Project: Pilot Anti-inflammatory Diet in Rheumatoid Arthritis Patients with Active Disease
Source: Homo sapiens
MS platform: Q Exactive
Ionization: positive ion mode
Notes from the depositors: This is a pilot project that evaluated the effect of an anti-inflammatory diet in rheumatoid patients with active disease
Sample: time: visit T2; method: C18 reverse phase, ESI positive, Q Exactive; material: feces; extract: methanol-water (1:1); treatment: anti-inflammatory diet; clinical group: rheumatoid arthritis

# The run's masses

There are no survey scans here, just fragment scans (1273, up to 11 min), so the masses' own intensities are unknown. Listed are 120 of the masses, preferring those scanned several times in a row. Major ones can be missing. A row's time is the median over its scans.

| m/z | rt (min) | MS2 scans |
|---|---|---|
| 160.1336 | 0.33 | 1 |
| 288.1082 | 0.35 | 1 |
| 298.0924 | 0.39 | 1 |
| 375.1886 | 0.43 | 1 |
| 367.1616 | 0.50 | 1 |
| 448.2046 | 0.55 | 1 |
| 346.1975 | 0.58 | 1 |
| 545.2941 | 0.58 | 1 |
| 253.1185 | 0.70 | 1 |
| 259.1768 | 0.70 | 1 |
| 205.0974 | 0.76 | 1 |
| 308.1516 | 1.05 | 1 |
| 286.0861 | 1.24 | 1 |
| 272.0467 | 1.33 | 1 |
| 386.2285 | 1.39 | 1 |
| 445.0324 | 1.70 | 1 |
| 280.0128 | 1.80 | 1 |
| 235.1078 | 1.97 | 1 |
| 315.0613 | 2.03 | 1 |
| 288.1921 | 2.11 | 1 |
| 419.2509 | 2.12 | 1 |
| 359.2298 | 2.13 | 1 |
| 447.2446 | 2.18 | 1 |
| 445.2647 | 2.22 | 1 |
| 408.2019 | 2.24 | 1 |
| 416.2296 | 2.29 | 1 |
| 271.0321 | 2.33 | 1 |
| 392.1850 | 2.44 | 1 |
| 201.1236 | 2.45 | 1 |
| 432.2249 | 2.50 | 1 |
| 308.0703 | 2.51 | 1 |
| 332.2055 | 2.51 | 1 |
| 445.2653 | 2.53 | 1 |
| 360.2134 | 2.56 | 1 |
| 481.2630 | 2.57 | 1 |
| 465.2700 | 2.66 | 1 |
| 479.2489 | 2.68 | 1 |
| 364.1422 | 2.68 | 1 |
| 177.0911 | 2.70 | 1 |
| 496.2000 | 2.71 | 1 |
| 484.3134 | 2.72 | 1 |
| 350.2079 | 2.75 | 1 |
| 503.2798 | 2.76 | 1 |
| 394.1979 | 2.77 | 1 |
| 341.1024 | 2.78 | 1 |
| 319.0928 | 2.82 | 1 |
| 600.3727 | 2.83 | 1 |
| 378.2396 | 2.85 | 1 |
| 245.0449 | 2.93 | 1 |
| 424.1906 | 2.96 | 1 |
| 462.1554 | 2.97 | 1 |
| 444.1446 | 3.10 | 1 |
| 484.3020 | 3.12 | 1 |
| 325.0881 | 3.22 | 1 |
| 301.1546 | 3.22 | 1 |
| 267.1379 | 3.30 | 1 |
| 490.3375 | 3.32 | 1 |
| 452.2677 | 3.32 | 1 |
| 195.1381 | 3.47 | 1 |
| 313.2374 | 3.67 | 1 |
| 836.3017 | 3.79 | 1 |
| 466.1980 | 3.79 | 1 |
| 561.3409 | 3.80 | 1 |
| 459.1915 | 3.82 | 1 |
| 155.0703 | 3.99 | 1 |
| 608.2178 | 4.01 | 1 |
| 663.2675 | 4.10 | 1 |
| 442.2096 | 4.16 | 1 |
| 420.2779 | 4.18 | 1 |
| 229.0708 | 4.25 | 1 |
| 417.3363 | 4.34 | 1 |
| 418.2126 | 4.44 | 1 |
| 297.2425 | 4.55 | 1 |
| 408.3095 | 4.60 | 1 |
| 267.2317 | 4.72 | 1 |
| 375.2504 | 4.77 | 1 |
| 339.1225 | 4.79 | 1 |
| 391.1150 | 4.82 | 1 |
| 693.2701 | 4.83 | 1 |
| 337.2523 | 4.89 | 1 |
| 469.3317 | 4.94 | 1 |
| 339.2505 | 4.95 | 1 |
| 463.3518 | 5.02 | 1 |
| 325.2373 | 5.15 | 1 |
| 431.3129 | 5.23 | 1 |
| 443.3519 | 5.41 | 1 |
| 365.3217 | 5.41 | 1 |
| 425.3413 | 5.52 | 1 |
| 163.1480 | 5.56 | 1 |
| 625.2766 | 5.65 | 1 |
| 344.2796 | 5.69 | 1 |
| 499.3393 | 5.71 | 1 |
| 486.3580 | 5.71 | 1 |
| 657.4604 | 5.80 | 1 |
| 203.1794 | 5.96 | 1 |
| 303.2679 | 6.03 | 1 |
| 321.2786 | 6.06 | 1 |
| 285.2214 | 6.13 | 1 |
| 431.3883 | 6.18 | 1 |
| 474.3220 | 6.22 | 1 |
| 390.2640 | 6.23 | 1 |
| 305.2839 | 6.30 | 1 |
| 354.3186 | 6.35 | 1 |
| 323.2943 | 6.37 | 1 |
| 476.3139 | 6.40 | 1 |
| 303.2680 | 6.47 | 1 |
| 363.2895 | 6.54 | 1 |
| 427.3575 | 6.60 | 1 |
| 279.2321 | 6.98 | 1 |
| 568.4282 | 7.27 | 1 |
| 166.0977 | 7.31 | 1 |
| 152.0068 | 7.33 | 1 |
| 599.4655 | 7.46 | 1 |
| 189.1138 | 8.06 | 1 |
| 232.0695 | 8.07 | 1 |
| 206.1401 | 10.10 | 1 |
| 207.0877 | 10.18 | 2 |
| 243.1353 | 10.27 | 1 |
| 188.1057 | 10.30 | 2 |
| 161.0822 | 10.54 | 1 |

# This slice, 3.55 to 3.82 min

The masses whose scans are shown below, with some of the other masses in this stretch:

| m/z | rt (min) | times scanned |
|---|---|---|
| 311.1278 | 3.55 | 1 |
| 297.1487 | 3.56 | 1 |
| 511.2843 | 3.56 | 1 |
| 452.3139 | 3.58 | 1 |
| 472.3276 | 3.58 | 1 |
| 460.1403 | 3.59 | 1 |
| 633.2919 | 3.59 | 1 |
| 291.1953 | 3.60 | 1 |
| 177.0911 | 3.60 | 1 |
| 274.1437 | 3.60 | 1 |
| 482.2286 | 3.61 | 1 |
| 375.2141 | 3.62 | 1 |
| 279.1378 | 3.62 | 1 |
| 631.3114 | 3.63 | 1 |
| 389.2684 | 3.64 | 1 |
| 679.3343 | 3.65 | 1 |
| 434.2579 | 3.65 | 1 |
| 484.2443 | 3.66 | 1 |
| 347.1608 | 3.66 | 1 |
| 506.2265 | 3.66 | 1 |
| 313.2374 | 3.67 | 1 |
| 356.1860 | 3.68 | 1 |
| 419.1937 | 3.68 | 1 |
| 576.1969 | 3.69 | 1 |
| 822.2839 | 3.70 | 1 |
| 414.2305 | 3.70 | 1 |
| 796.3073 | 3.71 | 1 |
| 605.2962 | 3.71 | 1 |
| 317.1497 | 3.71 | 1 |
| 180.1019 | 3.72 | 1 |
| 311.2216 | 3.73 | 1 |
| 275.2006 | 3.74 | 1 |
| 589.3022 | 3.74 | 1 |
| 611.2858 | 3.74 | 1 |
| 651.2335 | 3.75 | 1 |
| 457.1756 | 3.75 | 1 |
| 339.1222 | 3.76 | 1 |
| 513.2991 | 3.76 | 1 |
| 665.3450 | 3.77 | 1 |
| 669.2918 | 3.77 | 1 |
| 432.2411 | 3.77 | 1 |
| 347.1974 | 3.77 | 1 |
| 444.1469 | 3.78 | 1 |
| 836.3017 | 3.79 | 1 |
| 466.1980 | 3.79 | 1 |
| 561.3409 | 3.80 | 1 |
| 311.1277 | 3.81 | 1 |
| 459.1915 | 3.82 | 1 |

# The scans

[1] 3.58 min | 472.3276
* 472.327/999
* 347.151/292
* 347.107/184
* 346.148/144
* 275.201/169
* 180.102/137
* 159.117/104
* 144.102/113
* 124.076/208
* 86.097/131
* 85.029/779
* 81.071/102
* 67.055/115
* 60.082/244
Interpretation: A weak lead: CAR 18:2;O3, C25H45NO7, [M+H]+.
Annotated peaks: 472.327: C25H46NO7+ (precursor) | 180.102: C10H14NO2+ | 159.117: C12H15+ | 144.102: C7H14NO2+ | 124.076: C7H10NO+ | 86.097: C5H12N+ | 85.029: C4H5O2+ | 81.071: C6H9+ | 67.055: C5H7+ | 60.082: C3H10N+

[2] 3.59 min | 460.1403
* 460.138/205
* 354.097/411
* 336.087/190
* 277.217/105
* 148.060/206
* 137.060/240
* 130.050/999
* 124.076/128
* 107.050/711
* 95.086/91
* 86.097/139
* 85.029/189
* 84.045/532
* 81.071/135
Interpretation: Ranked ion formulas (unconfirmed): C26H22NO7+ 0.64. The first would be C26H21NO7 as [M+H]+. Under C26H22NO7+: peaks explained: 354.097 C19H16NO6+, 336.087 C19H14NO5+, 148.060 C5H10NO4+, 137.060 C8H9O2+, 130.050 C5H8NO3+, 124.076 C7H10NO+, 107.050 C7H7O+, 95.086 C7H11+, 85.029 C4H5O2+, 84.045 C4H6NO+, 81.071 C6H9+.

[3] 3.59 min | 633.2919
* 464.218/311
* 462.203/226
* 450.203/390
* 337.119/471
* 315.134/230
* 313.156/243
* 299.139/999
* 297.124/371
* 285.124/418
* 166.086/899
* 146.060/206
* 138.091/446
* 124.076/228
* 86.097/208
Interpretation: Ion formula C34H41N4O8+; adduct and structure open.
Annotated peaks: 464.218: C26H30N3O5+ | 462.203: C26H28N3O5+ | 450.203: C25H28N3O5+ | 337.119: C19H17N2O4+ | 315.134: C17H19N2O4+ | 313.156: C18H21N2O3+ | 299.139: C17H19N2O3+ | 297.124: C17H17N2O3+ | 285.124: C16H17N2O3+ | 166.086: C9H12NO2+ | 146.060: C9H8NO+ | 138.091: C8H12NO+ | 124.076: C7H10NO+ | 86.097: C5H12N+

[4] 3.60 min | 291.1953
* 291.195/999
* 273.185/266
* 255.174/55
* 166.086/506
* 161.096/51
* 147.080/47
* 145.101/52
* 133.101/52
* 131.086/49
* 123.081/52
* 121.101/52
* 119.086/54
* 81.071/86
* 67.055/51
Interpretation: Ion formula C18H27O3+; adduct and structure open.
Annotated peaks: 291.195: C18H27O3+ (precursor) | 273.185: C18H25O2+ (H2O lost) | 255.174: C18H23O+ (2 H2O lost) | 161.096: C11H13O+ | 147.080: C10H11O+ | 145.101: C11H13+ | 133.101: C10H13+ | 131.086: C10H11+ | 123.081: C8H11O+ | 121.101: C9H13+ | 119.086: C9H11+ | 81.071: C6H9+ | 67.055: C5H7+

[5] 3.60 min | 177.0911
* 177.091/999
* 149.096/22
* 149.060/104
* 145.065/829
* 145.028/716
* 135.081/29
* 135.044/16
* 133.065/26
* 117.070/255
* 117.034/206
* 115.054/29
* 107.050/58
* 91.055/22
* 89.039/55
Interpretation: Ion formula C11H13O2+; adduct and structure open.
Annotated peaks: 177.091: C11H13O2+ (precursor) | 149.060: C9H9O2+ (C2H4 lost) | 145.065: C10H9O+ (CH4O lost) | 117.070: C9H9+ (C2H4O2 lost) | 117.034: C8H5O+ (C3H8O lost) | 107.050: C7H7O+ (C4H6O lost) | 89.039: C7H5+ (C4H8O2 lost)

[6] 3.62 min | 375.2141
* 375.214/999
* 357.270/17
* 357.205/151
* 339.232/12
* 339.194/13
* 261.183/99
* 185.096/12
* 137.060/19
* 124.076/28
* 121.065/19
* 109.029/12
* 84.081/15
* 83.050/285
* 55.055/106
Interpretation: Neutral losses: H2O to 357.205. By mass alone: 124.076 C7H10NO+, 121.065 C8H9O+, 84.081 C5H10N+, 83.050 C5H7O+.

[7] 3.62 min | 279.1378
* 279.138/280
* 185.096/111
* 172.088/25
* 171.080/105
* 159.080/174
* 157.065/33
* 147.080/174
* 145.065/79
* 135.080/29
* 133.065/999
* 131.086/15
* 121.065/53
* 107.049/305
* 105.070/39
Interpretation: Ion formula C19H19O2+; adduct and structure open.
Annotated peaks: 279.138: C19H19O2+ (precursor) | 185.096: C13H13O+ (C6H6O lost) | 171.080: C12H11O+ | 159.080: C11H11O+ | 147.080: C10H11O+ | 145.065: C10H9O+ | 133.065: C9H9O+ | 121.065: C8H9O+ | 107.049: C7H7O+

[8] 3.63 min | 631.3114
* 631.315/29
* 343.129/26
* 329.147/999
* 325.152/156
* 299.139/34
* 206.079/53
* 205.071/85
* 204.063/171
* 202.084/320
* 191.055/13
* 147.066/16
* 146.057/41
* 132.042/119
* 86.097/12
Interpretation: Ion formula probably C33H44N4NaO7+.
Annotated peaks: 631.315: C33H44N4NaO7+ (precursor) | 206.079: C9H13NNaO3+ | 204.063: C9H11NNaO3+ | 202.084: C10H13NNaO2+ | 146.057: C7H9NNaO+ | 132.042: C6H7NNaO+
Ranked candidates for C33H44N4O7 [M+Na]+: CCC1=C(C)C(Cc2[nH]c(Cc3[nH]c(CC4NC(=O)C(C)=C4CCO)c(C)c3CCC(=O)O)c(CCC(=O)O)c2C)NC1=O (25%) | something else (75%)

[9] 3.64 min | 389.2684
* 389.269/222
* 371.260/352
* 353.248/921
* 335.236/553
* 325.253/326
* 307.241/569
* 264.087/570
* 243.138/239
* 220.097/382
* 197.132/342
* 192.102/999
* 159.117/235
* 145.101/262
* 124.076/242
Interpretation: Ion formula C24H37O4+; adduct and structure open.
Annotated peaks: 389.269: C24H37O4+ (precursor) | 371.260: C24H35O3+ (H2O lost) | 353.248: C24H33O2+ (2 H2O lost) | 325.253: C23H33O+ (CH2O2 + H2O lost) | 243.138: C16H19O2+ | 197.132: C15H17+ | 159.117: C12H15+ | 145.101: C11H13+

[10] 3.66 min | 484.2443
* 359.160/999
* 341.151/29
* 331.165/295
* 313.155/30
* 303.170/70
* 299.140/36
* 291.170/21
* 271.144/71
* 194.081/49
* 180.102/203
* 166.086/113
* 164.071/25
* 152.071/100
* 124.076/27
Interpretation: Ion C26H34N3O6+, likely [M+H]+ of C26H33N3O6; structure open.
Annotated peaks: 359.160: C19H23N2O5+ | 331.165: C18H23N2O4+ | 303.170: C17H23N2O3+ | 271.144: C16H19N2O2+ | 194.081: C10H12NO3+ | 180.102: C10H14NO2+ | 166.086: C9H12NO2+ | 152.071: C8H10NO2+

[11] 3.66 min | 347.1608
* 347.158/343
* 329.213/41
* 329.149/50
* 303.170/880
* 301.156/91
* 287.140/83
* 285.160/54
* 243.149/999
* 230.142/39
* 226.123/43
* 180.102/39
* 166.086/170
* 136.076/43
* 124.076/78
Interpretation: Ion C18H23N2O5+, likely [M+H]+ of C18H22N2O5; structure open.
Annotated peaks: 347.158: C18H23N2O5+ (precursor) | 329.149: C18H21N2O4+ (H2O lost) | 303.170: C17H23N2O3+ (CO2 lost) | 301.156: C17H21N2O3+ (CH2O2 lost) | 287.140: C16H19N2O3+ (C2H4O2 lost) | 285.160: C17H21N2O2+ (CH2O3 lost) | 243.149: C15H19N2O+ | 226.123: C15H16NO+ | 166.086: C9H12NO2+ | 136.076: C8H10NO+ | 124.076: C7H10NO+

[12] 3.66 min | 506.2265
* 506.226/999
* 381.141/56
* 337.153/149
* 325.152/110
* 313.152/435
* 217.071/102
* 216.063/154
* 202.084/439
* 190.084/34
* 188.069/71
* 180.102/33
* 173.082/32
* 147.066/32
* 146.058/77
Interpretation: Comes out with scan 10, and together they fit one molecule, C26H33N3O6, as [M+H]+ there and [M+Na]+ here. The ion is then C26H33N3NaO6+.
Annotated peaks: 506.226: C26H33N3NaO6+ (precursor) | 337.153: C18H22N2NaO3+ | 325.152: C17H22N2NaO3+ | 313.152: C16H22N2NaO3+ | 217.071: C9H13O6+ | 216.063: C10H11NNaO3+ | 202.084: C10H13NNaO2+ | 190.084: C9H13NNaO2+ | 188.069: C9H11NNaO2+ | 180.102: C10H14NO2+ | 173.082: C8H13O4+ | 147.066: C6H11O4+ | 146.058: C7H9NNaO+

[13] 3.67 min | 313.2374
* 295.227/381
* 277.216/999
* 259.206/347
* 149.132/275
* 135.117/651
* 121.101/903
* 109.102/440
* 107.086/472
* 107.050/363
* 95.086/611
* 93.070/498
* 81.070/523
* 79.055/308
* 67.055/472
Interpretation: A weak lead: FA 18:1;O3, C18H34O5, [M+H-H2O]+.
Annotated peaks: 295.227: C18H31O3+ (H2O lost) | 277.216: C18H29O2+ (2 H2O lost) | 259.206: C18H27O+ (3 H2O lost) | 149.132: C11H17+ | 135.117: C10H15+ | 121.101: C9H13+ | 109.102: C8H13+ | 107.086: C8H11+ | 107.050: C7H7O+ | 95.086: C7H11+ | 93.070: C7H9+ | 81.070: C6H9+ | 79.055: C6H7+ | 67.055: C5H7+

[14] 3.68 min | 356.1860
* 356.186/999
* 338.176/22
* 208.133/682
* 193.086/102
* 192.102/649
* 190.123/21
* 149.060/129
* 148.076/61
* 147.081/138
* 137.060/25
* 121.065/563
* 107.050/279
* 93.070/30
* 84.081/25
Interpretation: Ion formula C21H26NO4+; adduct and structure open.
Annotated peaks: 356.186: C21H26NO4+ (precursor) | 208.133: C12H18NO2+ | 193.086: C11H13O3+ | 192.102: C11H14NO2+ | 149.060: C9H9O2+ | 148.076: C9H10NO+ | 147.081: C10H11O+ | 121.065: C8H9O+ | 107.050: C7H7O+ | 93.070: C7H9+

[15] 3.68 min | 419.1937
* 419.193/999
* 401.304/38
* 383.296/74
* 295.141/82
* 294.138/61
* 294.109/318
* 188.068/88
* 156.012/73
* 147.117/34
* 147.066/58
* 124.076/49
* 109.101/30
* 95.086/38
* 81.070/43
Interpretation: By mass alone: 147.117 C11H15+, 147.066 C6H11O4+, 124.076 C7H10NO+, 109.101 C8H13+, 95.086 C7H11+, 81.070 C6H9+.

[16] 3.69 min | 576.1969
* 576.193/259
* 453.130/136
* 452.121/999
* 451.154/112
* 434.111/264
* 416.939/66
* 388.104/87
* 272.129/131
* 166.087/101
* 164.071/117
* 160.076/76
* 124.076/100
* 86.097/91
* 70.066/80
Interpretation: By mass alone: 124.076 C7H10NO+, 86.097 C5H12N+, 70.066 C4H8N+. Ranked ion formulas (unconfirmed): C26H36NNaO10P+ 0.16.

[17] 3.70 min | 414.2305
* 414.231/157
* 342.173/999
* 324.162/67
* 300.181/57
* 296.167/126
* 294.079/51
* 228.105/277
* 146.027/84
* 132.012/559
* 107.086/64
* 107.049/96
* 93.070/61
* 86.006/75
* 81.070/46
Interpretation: Ion formula C21H36NO5S+; adduct and structure open.
Annotated peaks: 414.231: C21H36NO5S+ (precursor) | 342.173: C17H28NO4S+ (C4H8O lost) | 300.181: C15H26NO5+ | 228.105: C11H18NO2S+ | 146.027: C5H8NO2S+ | 132.012: C4H6NO2S+ | 107.086: C8H11+ | 107.049: C7H7O+ | 93.070: C7H9+ | 86.006: C3H4NS+ | 81.070: C6H9+

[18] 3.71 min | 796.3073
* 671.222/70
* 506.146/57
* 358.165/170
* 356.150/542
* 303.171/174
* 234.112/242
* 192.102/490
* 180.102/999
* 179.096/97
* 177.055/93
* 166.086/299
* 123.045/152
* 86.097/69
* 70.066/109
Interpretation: By mass alone: 86.097 C5H12N+.

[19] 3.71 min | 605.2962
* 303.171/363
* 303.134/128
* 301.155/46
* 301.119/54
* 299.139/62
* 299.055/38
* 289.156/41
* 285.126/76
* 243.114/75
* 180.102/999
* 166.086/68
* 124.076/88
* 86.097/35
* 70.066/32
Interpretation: Ion formula C33H41N4O7+; adduct and structure open. Class: Tetrapyrroles and derivatives.
Annotated peaks: 303.171: C17H23N2O3+ | 303.134: C16H19N2O4+ | 301.155: C17H21N2O3+ | 301.119: C16H17N2O4+ | 299.139: C17H19N2O3+ | 289.156: C16H21N2O3+ | 243.114: C14H15N2O2+ | 180.102: C10H14NO2+ | 166.086: C9H12NO2+ | 124.076: C7H10NO+

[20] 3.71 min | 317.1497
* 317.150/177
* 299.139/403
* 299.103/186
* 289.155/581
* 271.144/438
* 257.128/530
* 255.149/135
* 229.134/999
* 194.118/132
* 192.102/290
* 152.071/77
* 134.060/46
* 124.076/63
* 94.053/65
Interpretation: Ion C17H21N2O4+, likely [M+H]+ of C17H20N2O4; structure open. Class: Tetrapyrroles and derivatives.
Annotated peaks: 317.150: C17H21N2O4+ (precursor) | 299.139: C17H19N2O3+ (H2O lost) | 289.155: C16H21N2O3+ (CO lost) | 271.144: C16H19N2O2+ (CH2O2 lost) | 257.128: C15H17N2O2+ (C2H4O2 lost) | 255.149: C16H19N2O+ (CH2O3 lost) | 229.134: C14H17N2O+ (C3H4O3 lost) | 194.118: C11H16NO2+ | 192.102: C11H14NO2+ | 152.071: C8H10NO2+ | 134.060: C8H8NO+ | 124.076: C7H10NO+
Ranked candidates for C17H20N2O4 [M+H]+: CCC1=C(C)C(=O)NC1=Cc1[nH]c(C=O)c(CCC(=O)O)c1C (in silico) (11%) | CCC1=C(C)C(=Cc2[nH]c(C=O)c(CCC(=O)O)c2C)NC1=O (in silico) (5%) | something else (84%)

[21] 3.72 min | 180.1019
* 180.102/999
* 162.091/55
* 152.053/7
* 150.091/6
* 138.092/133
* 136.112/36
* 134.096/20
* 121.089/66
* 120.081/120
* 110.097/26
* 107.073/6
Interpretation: Ion formula C10H14NO2+; adduct and structure open.
Annotated peaks: 180.102: C10H14NO2+ (precursor) | 162.091: C10H12NO+ (H2O lost) | 150.091: C9H12NO+ (CH2O lost) | 138.092: C8H12NO+ (C2H2O lost) | 136.112: C9H14N+ (CO2 lost) | 134.096: C9H12N+ (CH2O2 lost) | 121.089: C8H11N+• | 120.081: C8H10N+ (C2H4O2 lost) | 110.097: C7H12N+ (C3H2O2 lost)

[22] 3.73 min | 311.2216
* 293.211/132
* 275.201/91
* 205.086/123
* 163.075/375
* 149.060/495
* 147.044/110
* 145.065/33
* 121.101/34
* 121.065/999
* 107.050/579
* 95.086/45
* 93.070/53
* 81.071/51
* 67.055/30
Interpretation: Ion formula C18H31O4+; adduct and structure open.
Annotated peaks: 293.211: C18H29O3+ (H2O lost) | 275.201: C18H27O2+ (2 H2O lost) | 163.075: C10H11O2+ | 149.060: C9H9O2+ | 147.044: C9H7O2+ | 121.065: C8H9O+ | 107.050: C7H7O+ | 95.086: C7H11+ | 93.070: C7H9+ | 81.071: C6H9+

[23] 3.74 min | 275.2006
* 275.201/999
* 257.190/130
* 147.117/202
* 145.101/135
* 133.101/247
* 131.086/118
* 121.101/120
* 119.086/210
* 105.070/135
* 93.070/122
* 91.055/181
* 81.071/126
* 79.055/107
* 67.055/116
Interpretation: Ion formula C18H27O2+; adduct and structure open. Class: Fatty Acyls.
Annotated peaks: 275.201: C18H27O2+ (precursor) | 257.190: C18H25O+ (H2O lost) | 147.117: C11H15+ | 145.101: C11H13+ | 133.101: C10H13+ | 131.086: C10H11+ | 121.101: C9H13+ | 119.086: C9H11+ | 105.070: C8H9+ | 93.070: C7H9+ | 91.055: C7H7+ | 81.071: C6H9+ | 79.055: C6H7+ | 67.055: C5H7+

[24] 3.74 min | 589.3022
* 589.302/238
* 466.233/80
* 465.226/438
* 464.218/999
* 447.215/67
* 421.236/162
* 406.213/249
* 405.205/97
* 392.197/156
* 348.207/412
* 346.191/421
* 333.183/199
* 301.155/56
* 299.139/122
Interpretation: Ion C33H41N4O6+, likely [M+H]+ of C33H40N4O6; structure open. Class: Tetrapyrroles and derivatives.
Annotated peaks: 589.302: C33H41N4O6+ (precursor) | 466.233: C26H32N3O5+ | 465.226: C26H31N3O5+• | 464.218: C26H30N3O5+ | 421.236: C22H33N2O6+ | 406.213: C24H28N3O3+ | 392.197: C23H26N3O3+ | 348.207: C22H26N3O+ | 346.191: C22H24N3O+ | 333.183: C21H23N3O+• | 301.155: C17H21N2O3+ | 299.139: C17H19N2O3+
Ranked candidates for C33H40N4O6 [M+H]+: CC=C1C(=CC2=NC(=Cc3[nH]c(CC4NC(=O)C(CC)=C4C)c(C)c3CCC(=O)O)C(CCC(=O)O)=C2C)NC(=O)C1C (in silico) (10%) | something else (90%)

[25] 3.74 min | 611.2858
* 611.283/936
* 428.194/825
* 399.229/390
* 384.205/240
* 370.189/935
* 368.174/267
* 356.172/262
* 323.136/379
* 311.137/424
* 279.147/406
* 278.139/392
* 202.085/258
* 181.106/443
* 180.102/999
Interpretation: Elutes with scan 24, and the two masses fit one molecule, C33H40N4O6, as [M+H]+ there and [M+Na]+ here. That would make the ion C33H40N4NaO6+.
Annotated peaks: 611.283: C33H40N4NaO6+ (precursor) | 428.194: C24H27N3NaO3+ | 384.205: C23H27N3NaO+ | 370.189: C22H25N3NaO+ | 368.174: C22H23N3NaO+ | 356.172: C18H25N2NaO4+• | 323.136: C14H19N4O5+ | 278.139: C15H20NO4+ | 202.085: C10H13NNaO2+ | 180.102: C10H14NO2+
Ranked candidates for C33H40N4O6 [M+Na]+: CC=C1C(=Cc2[nH]c(C=C3N=C(CC4NC(=O)C(CC)=C4C)C(C)=C3CCC(=O)O)c(CCC(=O)O)c2C)NC(=O)C1C (in silico) (10%) | something else (90%)

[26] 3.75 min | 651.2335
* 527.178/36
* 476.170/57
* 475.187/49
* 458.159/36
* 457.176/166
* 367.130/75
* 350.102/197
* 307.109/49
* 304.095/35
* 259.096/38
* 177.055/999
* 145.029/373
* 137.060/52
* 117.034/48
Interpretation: By mass alone: 137.060 C8H9O2+. Ranked ion formulas (unconfirmed): C37H35N2O9+ 0.12.

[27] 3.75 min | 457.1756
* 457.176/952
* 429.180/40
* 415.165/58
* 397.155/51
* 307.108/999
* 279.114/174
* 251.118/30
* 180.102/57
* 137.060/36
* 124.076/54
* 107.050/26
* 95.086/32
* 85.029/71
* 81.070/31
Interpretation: Ion formula probably C27H25N2O5+.
Annotated peaks: 457.176: C27H25N2O5+ (precursor) | 415.165: C25H23N2O4+ (C2H2O lost) | 397.155: C25H21N2O3+ (C2H4O2 lost) | 307.108: C18H15N2O3+ | 279.114: C17H15N2O2+ | 180.102: C10H14NO2+ | 124.076: C7H10NO+ | 85.029: C4H5O2+

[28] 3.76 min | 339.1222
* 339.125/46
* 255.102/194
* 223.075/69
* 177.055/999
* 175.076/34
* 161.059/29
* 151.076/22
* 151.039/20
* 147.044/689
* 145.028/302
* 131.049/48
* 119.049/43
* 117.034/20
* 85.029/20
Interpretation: Putatively Demethoxycurcumin (C20H18O5, [M+H]+): COc1cc(C=CC(=O)CC(=O)C=Cc2ccc(O)cc2)ccc1O. Compound class: Diarylheptanoids.
Annotated peaks: 339.125: C20H19O5+ (precursor) | 255.102: C16H15O3+ (C4H4O2 lost) | 223.075: C15H11O2+ | 177.055: C10H9O3+ feruloyl acylium | 175.076: C11H11O2+ | 161.059: C10H9O2+ | 151.076: C9H11O2+ | 151.039: C8H7O3+ | 147.044: C9H7O2+ coumaroyl acylium | 145.028: C9H5O2+ | 131.049: C9H7O+ | 119.049: C8H7O+ | 117.034: C8H5O+

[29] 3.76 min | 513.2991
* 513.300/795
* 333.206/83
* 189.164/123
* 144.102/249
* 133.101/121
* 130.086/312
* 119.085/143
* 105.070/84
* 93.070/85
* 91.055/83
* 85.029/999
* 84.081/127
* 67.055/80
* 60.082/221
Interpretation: Ranked ion formulas (unconfirmed): C26H45N2O6S+ 0.56. Under C26H45N2O6S+: fragment formulas: 333.206 C20H29O4+, 189.164 C14H21+, 144.102 C7H14NO2+, 133.101 C10H13+, 130.086 C6H12NO2+, 119.085 C9H11+, 105.070 C8H9+, 93.070 C7H9+, 91.055 C7H7+, 85.029 C4H5O2+, 84.081 C5H10N+, 67.055 C5H7+, 60.082 C3H10N+.

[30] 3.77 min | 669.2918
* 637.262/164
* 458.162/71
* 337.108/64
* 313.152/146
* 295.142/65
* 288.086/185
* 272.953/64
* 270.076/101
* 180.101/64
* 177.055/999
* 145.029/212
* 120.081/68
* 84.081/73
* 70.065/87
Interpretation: By mass alone: 120.081 C8H10N+, 84.081 C5H10N+, 70.065 C4H8N+.

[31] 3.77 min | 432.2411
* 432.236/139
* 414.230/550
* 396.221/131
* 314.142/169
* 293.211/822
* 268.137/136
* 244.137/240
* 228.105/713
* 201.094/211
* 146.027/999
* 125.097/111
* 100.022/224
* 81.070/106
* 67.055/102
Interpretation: Ion C21H38NO6S+, likely [M+H]+ of C21H37NO6S; structure open.
Annotated peaks: 414.230: C21H36NO5S+ (H2O lost) | 396.221: C21H34NO4S+ (2 H2O lost) | 314.142: C15H24NO4S+ | 293.211: C18H29O3+ | 268.137: C14H22NO2S+ | 244.137: C12H22NO2S+ | 228.105: C11H18NO2S+ | 201.094: C10H17O2S+ | 146.027: C5H8NO2S+ | 125.097: C8H13O+ | 100.022: C4H6NS+ | 81.070: C6H9+ | 67.055: C5H7+
Ranked candidates for C21H37NO6S [M+H]+: CCCCCC(O)C(C=CC(=O)CCCCCCCC(=O)O)SCC(N)C(=O)O (in silico) (13%) | CCCCCC1OC1C(CC(=O)CCCCCCCC(=O)O)SCC(N)C(=O)O (in silico) (7%) | something else (80%)

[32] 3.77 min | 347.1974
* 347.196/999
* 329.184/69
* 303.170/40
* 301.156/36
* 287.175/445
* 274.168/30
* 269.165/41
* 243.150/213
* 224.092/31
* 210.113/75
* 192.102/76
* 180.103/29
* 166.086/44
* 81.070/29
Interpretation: Ion C19H27N2O4+, likely [M+H]+ of C19H26N2O4; structure open.
Annotated peaks: 347.196: C19H27N2O4+ (precursor) | 303.170: C17H23N2O3+ (C2H4O lost) | 301.156: C17H21N2O3+ (C2H6O lost) | 287.175: C17H23N2O2+ (C2H4O2 lost) | 269.165: C17H21N2O+ (C2H6O3 lost) | 243.150: C15H19N2O+ | 224.092: C11H14NO4+ | 210.113: C11H16NO3+ | 192.102: C11H14NO2+ | 180.103: C10H14NO2+ | 166.086: C9H12NO2+ | 81.070: C6H9+

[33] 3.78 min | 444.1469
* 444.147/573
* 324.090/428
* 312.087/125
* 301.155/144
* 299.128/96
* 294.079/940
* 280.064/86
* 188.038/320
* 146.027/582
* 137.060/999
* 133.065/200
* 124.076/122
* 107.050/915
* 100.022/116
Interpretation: By mass alone: 124.076 C7H10NO+, 107.050 C7H7O+.

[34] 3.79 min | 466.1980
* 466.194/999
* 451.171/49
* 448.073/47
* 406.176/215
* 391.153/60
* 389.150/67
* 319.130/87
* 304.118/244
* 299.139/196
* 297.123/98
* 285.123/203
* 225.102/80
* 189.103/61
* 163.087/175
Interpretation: Ranked ion formulas (unconfirmed): C25H28N3O6+ 0.69. The first would be C25H27N3O6 as [M+H]+. Under C25H28N3O6+: peaks explained: 406.176 C23H24N3O4+, 389.150 C23H21N2O4+, 319.130 C16H19N2O5+, 304.118 C16H18NO5+, 299.139 C17H19N2O3+, 297.123 C17H17N2O3+, 285.123 C16H17N2O3+, 225.102 C14H13N2O+, 189.103 C11H13N2O+, 163.087 C9H11N2O+.

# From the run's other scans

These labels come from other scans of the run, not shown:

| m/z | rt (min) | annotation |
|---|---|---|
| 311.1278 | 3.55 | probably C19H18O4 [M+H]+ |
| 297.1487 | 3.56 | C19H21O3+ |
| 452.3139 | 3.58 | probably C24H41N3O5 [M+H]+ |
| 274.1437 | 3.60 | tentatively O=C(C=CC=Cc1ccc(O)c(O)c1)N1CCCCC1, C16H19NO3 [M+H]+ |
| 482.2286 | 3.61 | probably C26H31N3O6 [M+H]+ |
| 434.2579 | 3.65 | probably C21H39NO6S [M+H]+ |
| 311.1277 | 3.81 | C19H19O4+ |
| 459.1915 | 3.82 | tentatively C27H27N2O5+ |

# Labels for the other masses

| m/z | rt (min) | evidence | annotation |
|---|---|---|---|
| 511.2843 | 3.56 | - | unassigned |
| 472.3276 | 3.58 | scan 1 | tentatively CAR 18:2;O3, C25H45NO7 [M+H]+ |
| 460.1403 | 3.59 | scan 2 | unassigned |
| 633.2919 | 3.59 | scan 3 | C34H41N4O8+ |
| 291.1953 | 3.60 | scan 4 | C18H27O3+ |
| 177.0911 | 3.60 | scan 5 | C11H13O2+ |
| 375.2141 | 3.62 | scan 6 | unassigned |
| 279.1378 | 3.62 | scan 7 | C19H19O2+ |
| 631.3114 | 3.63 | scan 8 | tentatively C33H44N4NaO7+ |
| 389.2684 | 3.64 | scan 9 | C24H37O4+ |
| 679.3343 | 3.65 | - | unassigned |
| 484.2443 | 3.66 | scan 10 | probably C26H33N3O6 [M+H]+ |
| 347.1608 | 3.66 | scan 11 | probably C18H22N2O5 [M+H]+ |
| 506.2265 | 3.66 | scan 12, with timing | probably [M+Na]+ of the molecule that gives 484.2443 (C26H33N3O6) |
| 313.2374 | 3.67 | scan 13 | tentatively FA 18:1;O3, C18H34O5 [M+H-H2O]+ |
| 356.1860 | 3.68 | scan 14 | C21H26NO4+ |
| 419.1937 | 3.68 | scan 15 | unassigned |
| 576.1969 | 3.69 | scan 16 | unassigned |
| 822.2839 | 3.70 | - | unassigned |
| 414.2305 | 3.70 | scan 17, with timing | probably [M+H-H2O]+ of the molecule that gives 432.2411 (C21H37NO6S) |
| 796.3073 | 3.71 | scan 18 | unassigned |
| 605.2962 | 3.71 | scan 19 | C33H41N4O7+ |
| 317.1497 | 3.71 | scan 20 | probably C17H20N2O4 [M+H]+ |
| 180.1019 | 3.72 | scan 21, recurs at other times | C10H14NO2+ (perhaps background, or a peak's tail) |
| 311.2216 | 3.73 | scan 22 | C18H31O4+ |
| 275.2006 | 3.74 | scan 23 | C18H27O2+ |
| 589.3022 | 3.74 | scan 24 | probably C33H40N4O6 [M+H]+ |
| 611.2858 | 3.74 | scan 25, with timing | probably [M+Na]+ of the molecule that gives 589.3022 (C33H40N4O6) |
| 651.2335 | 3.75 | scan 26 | unassigned |
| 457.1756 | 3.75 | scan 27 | tentatively C27H25N2O5+ |
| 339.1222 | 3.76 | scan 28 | putatively Demethoxycurcumin, C20H18O5 [M+H]+ |
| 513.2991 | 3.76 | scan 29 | unassigned |
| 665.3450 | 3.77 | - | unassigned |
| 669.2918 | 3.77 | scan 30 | unassigned |
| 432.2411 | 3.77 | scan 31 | probably C21H37NO6S [M+H]+ |
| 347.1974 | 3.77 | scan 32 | probably C19H26N2O4 [M+H]+ |
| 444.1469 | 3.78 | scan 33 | unassigned |
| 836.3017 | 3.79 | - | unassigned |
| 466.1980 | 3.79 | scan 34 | unassigned |
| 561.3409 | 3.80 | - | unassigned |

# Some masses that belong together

- At 3.66 min, 2 masses probably come from one molecule, C26H33N3O6: 484.2443 [M+H]+ and 506.2265 [M+Na]+.
- At 3.74 min, 2 masses probably come from one molecule, C33H40N4O6: 589.3022 [M+H]+ and 611.2858 [M+Na]+.
- At 3.77 min, 2 masses probably come from one molecule, C21H37NO6S: 432.2411 [M+H]+ and 414.2305 [M+H-H2O]+.